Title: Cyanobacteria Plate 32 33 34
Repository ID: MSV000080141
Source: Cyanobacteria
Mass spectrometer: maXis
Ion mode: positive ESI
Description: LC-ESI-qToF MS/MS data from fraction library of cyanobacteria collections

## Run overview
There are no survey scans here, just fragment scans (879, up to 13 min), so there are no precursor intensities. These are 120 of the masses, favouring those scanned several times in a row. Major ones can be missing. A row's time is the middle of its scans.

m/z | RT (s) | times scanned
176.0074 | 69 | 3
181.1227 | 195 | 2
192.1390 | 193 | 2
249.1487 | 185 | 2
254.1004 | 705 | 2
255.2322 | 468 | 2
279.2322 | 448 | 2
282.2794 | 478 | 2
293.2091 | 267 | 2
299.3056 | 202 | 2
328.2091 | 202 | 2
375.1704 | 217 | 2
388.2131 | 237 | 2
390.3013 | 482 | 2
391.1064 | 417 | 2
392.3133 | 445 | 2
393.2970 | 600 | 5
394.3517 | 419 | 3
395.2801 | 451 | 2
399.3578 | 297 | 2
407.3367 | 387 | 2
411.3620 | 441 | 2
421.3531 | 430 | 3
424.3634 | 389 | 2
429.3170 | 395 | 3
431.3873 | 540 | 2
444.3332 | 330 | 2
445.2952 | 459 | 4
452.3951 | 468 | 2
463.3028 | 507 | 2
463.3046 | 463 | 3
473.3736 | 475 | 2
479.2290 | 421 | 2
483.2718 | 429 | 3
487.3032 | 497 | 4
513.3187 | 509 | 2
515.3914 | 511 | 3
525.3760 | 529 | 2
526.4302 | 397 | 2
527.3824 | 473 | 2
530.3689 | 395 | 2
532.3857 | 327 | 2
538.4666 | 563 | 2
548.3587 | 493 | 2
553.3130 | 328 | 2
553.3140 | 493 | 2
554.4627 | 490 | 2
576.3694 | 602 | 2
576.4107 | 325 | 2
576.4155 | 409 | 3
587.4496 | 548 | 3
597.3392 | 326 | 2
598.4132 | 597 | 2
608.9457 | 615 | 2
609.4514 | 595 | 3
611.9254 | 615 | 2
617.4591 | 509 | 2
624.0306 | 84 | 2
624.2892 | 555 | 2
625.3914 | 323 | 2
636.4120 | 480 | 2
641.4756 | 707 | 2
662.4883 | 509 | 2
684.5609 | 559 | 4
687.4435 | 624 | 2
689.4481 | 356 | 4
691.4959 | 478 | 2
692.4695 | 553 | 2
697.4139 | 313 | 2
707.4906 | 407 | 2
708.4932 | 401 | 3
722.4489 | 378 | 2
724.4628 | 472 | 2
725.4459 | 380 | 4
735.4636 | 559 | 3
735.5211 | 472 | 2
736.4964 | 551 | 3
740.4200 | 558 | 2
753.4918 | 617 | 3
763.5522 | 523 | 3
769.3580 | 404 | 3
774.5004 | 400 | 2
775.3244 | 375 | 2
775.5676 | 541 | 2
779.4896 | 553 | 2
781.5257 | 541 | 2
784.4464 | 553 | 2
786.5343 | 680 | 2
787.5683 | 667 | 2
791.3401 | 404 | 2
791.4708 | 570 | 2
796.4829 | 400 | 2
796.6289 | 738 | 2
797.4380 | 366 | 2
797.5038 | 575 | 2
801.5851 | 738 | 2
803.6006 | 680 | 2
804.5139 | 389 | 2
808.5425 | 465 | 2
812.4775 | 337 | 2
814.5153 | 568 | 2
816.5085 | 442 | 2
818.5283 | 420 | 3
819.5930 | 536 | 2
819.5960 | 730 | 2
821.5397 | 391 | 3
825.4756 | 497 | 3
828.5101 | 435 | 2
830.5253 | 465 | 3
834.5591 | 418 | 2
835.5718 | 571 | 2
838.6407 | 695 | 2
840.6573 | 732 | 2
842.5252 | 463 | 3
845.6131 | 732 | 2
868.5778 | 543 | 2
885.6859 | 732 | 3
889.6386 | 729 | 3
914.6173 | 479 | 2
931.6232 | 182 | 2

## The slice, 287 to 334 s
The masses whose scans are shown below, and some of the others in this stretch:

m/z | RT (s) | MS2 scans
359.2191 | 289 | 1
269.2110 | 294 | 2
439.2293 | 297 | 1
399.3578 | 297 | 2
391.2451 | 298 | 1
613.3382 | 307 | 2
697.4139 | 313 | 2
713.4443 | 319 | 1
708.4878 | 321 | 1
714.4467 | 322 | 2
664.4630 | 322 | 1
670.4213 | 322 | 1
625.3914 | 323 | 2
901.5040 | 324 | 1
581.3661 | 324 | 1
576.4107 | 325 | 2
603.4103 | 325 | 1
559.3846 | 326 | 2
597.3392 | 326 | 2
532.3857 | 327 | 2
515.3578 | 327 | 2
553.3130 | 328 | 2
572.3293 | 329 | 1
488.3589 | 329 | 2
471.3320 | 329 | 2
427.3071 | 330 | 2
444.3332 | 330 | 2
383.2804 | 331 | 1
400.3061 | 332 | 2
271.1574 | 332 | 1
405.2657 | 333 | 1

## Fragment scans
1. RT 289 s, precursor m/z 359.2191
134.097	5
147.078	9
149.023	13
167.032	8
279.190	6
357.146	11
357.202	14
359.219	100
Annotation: Tentative composition C20H32NaO4+.

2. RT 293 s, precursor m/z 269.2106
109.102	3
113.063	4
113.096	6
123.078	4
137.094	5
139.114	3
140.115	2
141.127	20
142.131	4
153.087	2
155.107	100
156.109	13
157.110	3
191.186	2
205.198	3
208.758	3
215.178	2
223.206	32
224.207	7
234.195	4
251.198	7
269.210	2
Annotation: Tentative composition C16H29O3+. This scan alone may not settle the call.
Peak formulas, by exact mass: 269.210 C16H29O3+ precursor; 223.206 C15H27O+; 155.107 C9H15O2+; 141.127 C9H17O+; 113.096 C7H13O+

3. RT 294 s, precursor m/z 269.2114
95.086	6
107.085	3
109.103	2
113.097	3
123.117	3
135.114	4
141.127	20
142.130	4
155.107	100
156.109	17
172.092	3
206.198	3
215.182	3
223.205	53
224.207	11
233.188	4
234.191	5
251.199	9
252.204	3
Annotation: Composition C16H29O3+; not identified further.
Peak formulas, by exact mass: 251.199 C16H27O2+; 223.205 C15H27O+; 155.107 C9H15O2+; 141.127 C9H17O+; 95.086 C7H11+

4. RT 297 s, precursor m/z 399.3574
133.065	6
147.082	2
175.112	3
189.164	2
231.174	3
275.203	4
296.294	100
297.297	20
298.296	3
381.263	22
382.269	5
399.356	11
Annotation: Likely pendecamaine, CCCCCCCCCCCCCCCC(=O)NCCC[N+](C)(C)CC(=O)[O-] or a close isomer (C23H46N2O3, [M+H]+).
Peak formulas, by exact mass: 399.356 C23H47N2O3+ precursor; 296.294 C19H38NO+; 133.065 C9H9O+

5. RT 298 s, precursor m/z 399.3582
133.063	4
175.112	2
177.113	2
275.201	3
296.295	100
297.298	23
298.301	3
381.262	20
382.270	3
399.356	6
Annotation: Likely pendecamaine, CCCCCCCCCCCCCCCC(=O)NCCC[N+](C)(C)CC(=O)[O-] or a close isomer (C23H46N2O3, [M+H]+). This scan alone may not settle the call.
Peak formulas, by exact mass: 399.356 C23H47N2O3+ precursor; 296.295 C19H38NO+

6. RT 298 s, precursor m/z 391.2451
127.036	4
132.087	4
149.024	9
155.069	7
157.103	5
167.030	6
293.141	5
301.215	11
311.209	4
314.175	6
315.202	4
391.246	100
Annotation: Tentative composition C21H36NaO5+.

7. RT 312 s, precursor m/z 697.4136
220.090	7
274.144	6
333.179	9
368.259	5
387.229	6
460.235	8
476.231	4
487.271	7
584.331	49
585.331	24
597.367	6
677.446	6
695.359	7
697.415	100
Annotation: Likely formula C36H58N4O8 ([M+Na]+, ion C36H58N4NaO8+).
Peak formulas, by exact mass: 697.415 C36H58N4NaO8+ precursor; 597.367 C33H49N4O6+; 460.235 C25H34NO7+; 368.259 C24H34NO2+; 274.144 C16H20NO3+; 220.090 C5H15N3NaO5+
Possible structures for C36H58N4O8 [M+Na]+ (probability): Veraguamide H, C#CCCCC1OC(=O)C(C(C)C)N(C)C(=O)C2CCCN2C(=O)C(C(C)C)OC(=O)C(C(C)C)N(C)C(=O)C(C(C)C)NC(=O)C1C, p=0.44; C#CCCCC1OC(=O)C(C(C)C)N(C)C(=O)C2CCCN2C(=O)C(C(C)CC)OC(=O)C(C(C)C)NC(=O)C(C(C)C)NC(=O)C1C (in silico), p=0.05; other, p=0.51

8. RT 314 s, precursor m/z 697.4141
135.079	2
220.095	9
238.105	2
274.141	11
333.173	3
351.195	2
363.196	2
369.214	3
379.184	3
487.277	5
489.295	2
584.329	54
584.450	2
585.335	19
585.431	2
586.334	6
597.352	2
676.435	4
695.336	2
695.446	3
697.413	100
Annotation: Tentative composition C36H58N4NaO8+.
Peak formulas, by exact mass: 697.413 C36H58N4NaO8+ precursor; 333.173 C11H26N4NaO6+; 220.095 C10H15NNaO3+
Possible structures for C36H58N4O8 [M+Na]+ (probability): Veraguamide H, C#CCCCC1OC(=O)C(C(C)C)N(C)C(=O)C2CCCN2C(=O)C(C(C)C)OC(=O)C(C(C)C)N(C)C(=O)C(C(C)C)NC(=O)C1C, p=0.34; C#CCCCC1OC(=O)C(C(C)C)N(C)C(=O)C2CCCN2C(=O)C(C(C)CC)OC(=O)C(C(C)C)NC(=O)C(C(C)C)NC(=O)C1C (in silico), p=0.04; other, p=0.62

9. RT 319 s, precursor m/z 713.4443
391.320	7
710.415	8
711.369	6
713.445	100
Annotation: Tentative composition C36H66NaO12+. Another ion of the same compound would help confirm this.

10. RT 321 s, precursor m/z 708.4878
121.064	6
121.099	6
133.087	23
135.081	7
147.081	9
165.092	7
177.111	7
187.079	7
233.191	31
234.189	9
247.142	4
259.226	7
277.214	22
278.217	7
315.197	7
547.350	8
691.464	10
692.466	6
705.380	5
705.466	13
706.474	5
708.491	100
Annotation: Likely formula C36H66O12 ([M+NH4]+, ion C36H70NO12+).
Peak formulas, by exact mass: 708.491 C36H70NO12+ precursor; 691.464 C36H67O12+; 547.350 C28H51O10+; 315.197 C20H27O3+; 259.226 C15H31O3+; 233.191 C16H25O+; 165.092 C10H13O2+; 147.081 C10H11O+; 135.081 C9H11O+; 133.087 C6H13O3+; 121.064 C8H9O+
Possible structures for C36H66O12 [M+NH4]+ (probability): CCCCCCCCc1ccc(OCCOCCOCCOCCOCCOCCOCCOCCOCCOCCOCCO)cc1, p=0.48; Octoxynol-11, CC(C)(C)CC(C)(C)c1ccc(OCCOCCOCCOCCOCCOCCOCCOCCOCCOCCOCCO)cc1, p=0.16; other, p=0.36

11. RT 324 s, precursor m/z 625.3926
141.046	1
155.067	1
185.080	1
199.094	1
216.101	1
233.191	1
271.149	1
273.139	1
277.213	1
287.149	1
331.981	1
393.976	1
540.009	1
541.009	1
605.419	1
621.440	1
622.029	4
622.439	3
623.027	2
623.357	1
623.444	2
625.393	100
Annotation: Tentative composition C32H58NaO10+.

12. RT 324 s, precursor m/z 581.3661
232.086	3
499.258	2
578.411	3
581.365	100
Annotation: Composition C30H54NaO9+; not identified further. Another ion of the same compound would help confirm this.

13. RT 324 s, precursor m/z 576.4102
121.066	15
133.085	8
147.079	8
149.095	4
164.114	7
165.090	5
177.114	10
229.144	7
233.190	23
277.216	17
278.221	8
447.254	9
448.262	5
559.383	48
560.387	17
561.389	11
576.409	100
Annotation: Composition C30H58NO9+; not identified further.
Peak formulas, by exact mass: 576.409 C30H58NO9+ precursor; 559.383 C30H55O9+; 277.216 C18H29O2+; 233.190 C16H25O+; 229.144 C12H21O4+; 177.114 C11H15NO+•; 149.095 C10H13O+; 147.079 C10H11O+; 133.085 C6H13O3+; 121.066 C8H9O+

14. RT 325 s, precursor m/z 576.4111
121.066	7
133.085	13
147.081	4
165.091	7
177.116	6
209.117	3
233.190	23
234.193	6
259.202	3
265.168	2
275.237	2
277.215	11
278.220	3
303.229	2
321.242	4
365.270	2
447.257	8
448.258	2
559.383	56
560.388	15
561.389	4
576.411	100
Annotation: Likely Anapoe-X-114, CC(C)(C)CC(C)(C)c1ccc(OCCOCCOCCOCCOCCOCCOCCOCCO)cc1 (C30H54O9, [M+NH4]+).
Peak formulas, by exact mass: 576.411 C30H58NO9+ precursor; 559.383 C30H55O9+; 447.257 C22H39O9+ (*c1ccc(OCCOCCOCCOCCOCCOCCOCCOCCO)cc1); 277.215 C18H29O2+ (*CCOCCOc1ccc(C(C)(C)CC(C)(C)C)cc1); 233.190 C16H25O+ (*CCOc1ccc(C(C)(C)CC(C)(C)C)cc1); 209.117 C12H17O3+; 177.116 C11H15NO+•; 165.091 C10H13O2+; 147.081 C10H11O+; 133.085 C6H13O3+ (*CCOCCOCCO); 121.066 C8H9O+
Possible structures for C30H54O9 [M+NH4]+ (probability): Anapoe-X-114, CC(C)(C)CC(C)(C)c1ccc(OCCOCCOCCOCCOCCOCCOCCOCCO)cc1, p=0.73; CCCCCCCCc1ccc(OCCOCCOCCOCCOCCOCCOCCOCCO)cc1, p=0.04; other, p=0.23

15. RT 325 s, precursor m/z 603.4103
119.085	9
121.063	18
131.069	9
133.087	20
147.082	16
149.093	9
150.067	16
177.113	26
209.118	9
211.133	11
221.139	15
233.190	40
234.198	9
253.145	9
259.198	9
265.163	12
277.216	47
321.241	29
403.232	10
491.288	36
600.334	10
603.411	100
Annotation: Small ions: 133.087 C6H13O3+, 119.085 C9H11+. Formula: undetermined. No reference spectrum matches. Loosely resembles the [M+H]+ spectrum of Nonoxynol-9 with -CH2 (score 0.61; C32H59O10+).

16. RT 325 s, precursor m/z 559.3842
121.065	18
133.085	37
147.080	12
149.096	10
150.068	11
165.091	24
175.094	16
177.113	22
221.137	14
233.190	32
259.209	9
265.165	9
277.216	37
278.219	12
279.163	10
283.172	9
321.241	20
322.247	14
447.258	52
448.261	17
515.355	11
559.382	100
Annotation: Elutes with scan 14, and together they fit one molecule, C30H54O9, as [M+NH4]+ there and [M+H]+ here. That would make the ion C30H55O9+.
Peak formulas, by exact mass: 559.382 C30H55O9+ precursor; 515.355 C28H51O8+; 447.258 C22H39O9+; 321.241 C20H33O3+; 277.216 C18H29O2+; 265.165 C12H25O6+; 233.190 C16H25O+; 221.137 C10H21O5+; 177.113 C8H17O4+; 165.091 C10H13O2+; 150.068 C9H10O2+•; 149.096 C10H13O+; 147.080 C10H11O+; 133.085 C6H13O3+; 121.065 C8H9O+
Possible structures for C30H54O9 [M+H]+ (probability): Anapoe-X-114, CC(C)(C)CC(C)(C)c1ccc(OCCOCCOCCOCCOCCOCCOCCOCCO)cc1, p=0.46; other, p=0.54

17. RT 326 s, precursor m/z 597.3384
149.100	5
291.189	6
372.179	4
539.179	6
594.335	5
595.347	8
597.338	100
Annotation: Elutes with scan 14, and together they fit one molecule, C30H54O9, as [M+NH4]+ there and [M+K]+ here. The ion is then C30H54KO9+.

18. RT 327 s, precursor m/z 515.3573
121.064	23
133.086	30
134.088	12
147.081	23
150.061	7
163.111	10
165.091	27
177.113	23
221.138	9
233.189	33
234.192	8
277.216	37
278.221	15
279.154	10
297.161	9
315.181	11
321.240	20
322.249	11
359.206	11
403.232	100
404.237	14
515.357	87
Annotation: Tentatively CC(C)(C)CC(C)(C)c1ccc(OCCOCCOCCOCCOCCOCCOCCO)cc1 (C28H50O8, [M+H]+).
Peak formulas, by exact mass: 515.357 C28H51O8+ precursor; 403.232 C20H35O8+; 359.206 C18H31O7+; 322.249 C20H34O3+•; 315.181 C16H27O6+; 277.216 C18H29O2+; 233.189 C16H25O+; 165.091 C10H13O2+; 163.111 C11H15O+; 147.081 C10H11O+; 121.064 C8H9O+
Possible structures for C28H50O8 [M+H]+ (probability): CC(C)(C)CC(C)(C)c1ccc(OCCOCCOCCOCCOCCOCCOCCO)cc1, p=0.62; other, p=0.38

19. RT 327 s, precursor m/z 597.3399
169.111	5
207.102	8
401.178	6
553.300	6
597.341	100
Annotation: Appears at about the same time as scan 14, and together they fit one molecule, C30H54O9, as [M+NH4]+ there and [M+K]+ here. So this ion is probably C30H54KO9+.

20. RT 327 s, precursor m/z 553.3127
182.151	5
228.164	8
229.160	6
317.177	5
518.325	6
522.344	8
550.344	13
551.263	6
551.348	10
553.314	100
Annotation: Appears at about the same time as scan 18, and together they fit one molecule, C28H50O8, as [M+H]+ there and [M+K]+ here. So this ion is probably C28H50KO8+.

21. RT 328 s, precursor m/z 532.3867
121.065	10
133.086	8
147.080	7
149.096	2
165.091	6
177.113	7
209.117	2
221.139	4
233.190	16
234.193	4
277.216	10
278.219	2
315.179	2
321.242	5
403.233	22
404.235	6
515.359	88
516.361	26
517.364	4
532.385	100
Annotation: Comes out with scan 18, and the two masses fit one molecule, C28H50O8, as [M+H]+ there and [M+NH4]+ here. Likely CC(C)(C)CC(C)(C)c1ccc(OCCOCCOCCOCCOCCOCCOCCO)cc1 (C28H50O8, [M+NH4]+).
Peak formulas, by exact mass: 532.385 C28H54NO8+ precursor; 515.359 C28H51O8+; 403.233 C20H35O8+ (*c1ccc(OCCOCCOCCOCCOCCOCCOCCO)cc1); 277.216 C18H29O2+ (*CCOCCOc1ccc(C(C)(C)CC(C)(C)C)cc1); 233.190 C16H25O+ (*CCOc1ccc(C(C)(C)CC(C)(C)C)cc1); 165.091 C10H13O2+; 147.080 C10H11O+; 121.065 C8H9O+
Possible structures for C28H50O8 [M+NH4]+ (probability): CC(C)(C)CC(C)(C)c1ccc(OCCOCCOCCOCCOCCOCCOCCO)cc1, p=0.76; CCCCCC(C)(C)c1ccc(OCCOCCOCCOCCOCCOCCOCCO)cc1, p=0.04; other, p=0.20

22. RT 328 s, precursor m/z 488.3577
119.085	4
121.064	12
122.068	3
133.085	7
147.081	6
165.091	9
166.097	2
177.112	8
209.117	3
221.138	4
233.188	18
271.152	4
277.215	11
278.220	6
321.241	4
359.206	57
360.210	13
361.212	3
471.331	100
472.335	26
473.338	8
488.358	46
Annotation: Likely CC(C)(C)CC(C)(C)c1ccc(OCCOCCOCCOCCOCCOCCO)cc1 (C26H46O7, [M+NH4]+).
Peak formulas, by exact mass: 488.358 C26H50NO7+ precursor; 471.331 C26H47O7+; 359.206 C18H31O7+ (*c1ccc(OCCOCCOCCOCCOCCOCCO)cc1); 233.188 C16H25O+ (*CCOc1ccc(C(C)(C)CC(C)(C)C)cc1); 165.091 C10H13O2+; 147.081 C10H11O+; 121.064 C8H9O+
Possible structures for C26H46O7 [M+NH4]+ (probability): CC(C)(C)CC(C)(C)c1ccc(OCCOCCOCCOCCOCCOCCO)cc1, p=0.75; other, p=0.25

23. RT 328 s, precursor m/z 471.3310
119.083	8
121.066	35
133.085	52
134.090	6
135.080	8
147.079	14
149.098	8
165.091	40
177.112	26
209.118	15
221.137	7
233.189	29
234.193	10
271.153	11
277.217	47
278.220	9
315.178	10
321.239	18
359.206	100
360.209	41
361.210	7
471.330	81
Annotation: Elutes with scan 22, and the two masses fit one molecule, C26H46O7, as [M+NH4]+ there and [M+H]+ here. Tentatively CC(C)(C)CC(C)(C)c1ccc(OCCOCCOCCOCCOCCOCCO)cc1 (C26H46O7, [M+H]+).
Peak formulas, by exact mass: 471.330 C26H47O7+ precursor; 359.206 C18H31O7+; 315.178 C16H27O6+; 277.217 C18H29O2+; 271.153 C14H23O5+; 233.189 C16H25O+; 209.118 C12H17O3+; 165.091 C10H13O2+; 135.080 C9H11O+; 121.066 C8H9O+
Possible structures for C26H46O7 [M+H]+ (probability): CC(C)(C)CC(C)(C)c1ccc(OCCOCCOCCOCCOCCOCCO)cc1, p=0.59; other, p=0.41

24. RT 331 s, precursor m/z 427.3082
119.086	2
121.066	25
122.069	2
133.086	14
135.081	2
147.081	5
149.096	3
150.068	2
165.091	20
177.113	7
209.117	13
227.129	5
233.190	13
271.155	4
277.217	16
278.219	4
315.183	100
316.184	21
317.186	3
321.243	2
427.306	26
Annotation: Composition C24H43O6+; not identified further.

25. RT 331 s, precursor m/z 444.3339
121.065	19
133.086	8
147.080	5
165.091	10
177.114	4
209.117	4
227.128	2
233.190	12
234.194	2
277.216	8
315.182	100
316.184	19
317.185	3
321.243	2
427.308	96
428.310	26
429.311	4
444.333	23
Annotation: Composition C24H46NO6+; not identified further.

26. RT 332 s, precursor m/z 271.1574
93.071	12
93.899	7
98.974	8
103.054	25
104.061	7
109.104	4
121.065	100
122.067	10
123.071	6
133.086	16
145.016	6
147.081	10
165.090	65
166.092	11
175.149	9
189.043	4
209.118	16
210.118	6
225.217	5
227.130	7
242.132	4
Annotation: Small ions: 121.065 C8H9O+, 93.071 C7H9+. Formula: undetermined. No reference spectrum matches.

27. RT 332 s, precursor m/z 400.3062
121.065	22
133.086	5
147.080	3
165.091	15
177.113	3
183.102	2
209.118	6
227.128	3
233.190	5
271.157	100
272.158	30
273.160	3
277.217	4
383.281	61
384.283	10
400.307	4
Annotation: Composition C22H42NO5+; not identified further. Much of the strong signal is not assigned to this ion.

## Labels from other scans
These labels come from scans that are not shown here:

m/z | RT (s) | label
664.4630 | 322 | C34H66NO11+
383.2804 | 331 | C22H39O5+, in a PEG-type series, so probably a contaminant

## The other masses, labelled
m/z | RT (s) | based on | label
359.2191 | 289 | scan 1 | tentatively C20H32NaO4+
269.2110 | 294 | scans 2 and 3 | tentatively C16H29O3+
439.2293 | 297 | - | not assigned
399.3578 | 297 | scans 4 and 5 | likely pendecamaine or an isomer, C23H46N2O3 [M+H]+, usually a lab contaminant
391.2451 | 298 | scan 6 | tentatively C21H36NaO5+
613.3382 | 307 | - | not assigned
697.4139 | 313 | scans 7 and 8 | probably C36H58N4O8 [M+Na]+
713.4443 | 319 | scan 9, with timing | probably [M+Na]+ of the molecule that gives 708.4878 (C36H66O12)
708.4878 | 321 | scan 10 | probably C36H66O12 [M+NH4]+
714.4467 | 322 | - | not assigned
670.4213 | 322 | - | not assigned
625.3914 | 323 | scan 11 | tentatively C32H58NaO10+
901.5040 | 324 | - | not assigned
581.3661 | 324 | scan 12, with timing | probably [M+Na]+ of the molecule that gives 576.4107 (likely Anapoe-X-114), usually a lab contaminant
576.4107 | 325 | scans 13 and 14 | likely Anapoe-X-114, C30H54O9 [M+NH4]+, usually a lab contaminant
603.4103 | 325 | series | probably a PEG-type polymer or detergent, in a series with steps of C2H4O
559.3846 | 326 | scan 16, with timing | probably [M+H]+ of the molecule that gives 576.4107 (likely Anapoe-X-114), usually a lab contaminant
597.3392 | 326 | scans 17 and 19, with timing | probably [M+K]+ of the molecule that gives 576.4107 (likely Anapoe-X-114), usually a lab contaminant
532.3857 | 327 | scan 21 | likely CC(C)(C)CC(C)(C)c1ccc(OCCOCCOCCOCCOCCOCCOCCO)cc1, C28H50O8 [M+NH4]+, usually a lab contaminant
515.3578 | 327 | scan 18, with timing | probably [M+H]+ of the molecule that gives 532.3857 (C28H50O8), usually a lab contaminant
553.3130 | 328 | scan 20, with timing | probably [M+K]+ of the molecule that gives 532.3857 (C28H50O8), usually a lab contaminant
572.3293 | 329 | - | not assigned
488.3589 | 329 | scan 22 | likely CC(C)(C)CC(C)(C)c1ccc(OCCOCCOCCOCCOCCOCCO)cc1, C26H46O7 [M+NH4]+, usually a lab contaminant
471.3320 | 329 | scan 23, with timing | probably [M+H]+ of the molecule that gives 488.3589 (C26H46O7), usually a lab contaminant
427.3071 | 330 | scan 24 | probably C24H43O6+, in a PEG-type series, so probably a contaminant
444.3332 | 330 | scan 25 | probably C24H46NO6+, in a PEG-type series, so probably a contaminant
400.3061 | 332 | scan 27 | probably C22H42NO5+ (the spectrum may be mixed), in a PEG-type series, so probably a contaminant
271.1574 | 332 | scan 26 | not assigned
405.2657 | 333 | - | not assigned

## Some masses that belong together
- At 321 s, 2 masses probably come from one molecule, C36H66O12: 708.4878 [M+NH4]+ and 713.4443 [M+Na]+.
- At 325 s, 4 masses probably come from one molecule, likely Anapoe-X-114 (C30H54O9), usually a lab contaminant: 576.4107 [M+NH4]+, 559.3846 [M+H]+, 581.3661 [M+Na]+ and 597.3392 [M+K]+.
- At 327 s, 3 masses probably come from one molecule, likely CC(C)(C)CC(C)(C)c1ccc(OCCOCCOCCOCCOCCOCCOCCO)cc1 (C28H50O8), usually a lab contaminant: 532.3857 [M+NH4]+, 515.3578 [M+H]+ and 553.3130 [M+K]+.
- At 329 s, 2 masses probably come from one molecule, likely CC(C)(C)CC(C)(C)c1ccc(OCCOCCOCCOCCOCCOCCO)cc1 (C26H46O7), usually a lab contaminant: 488.3589 [M+NH4]+ and 471.3320 [M+H]+.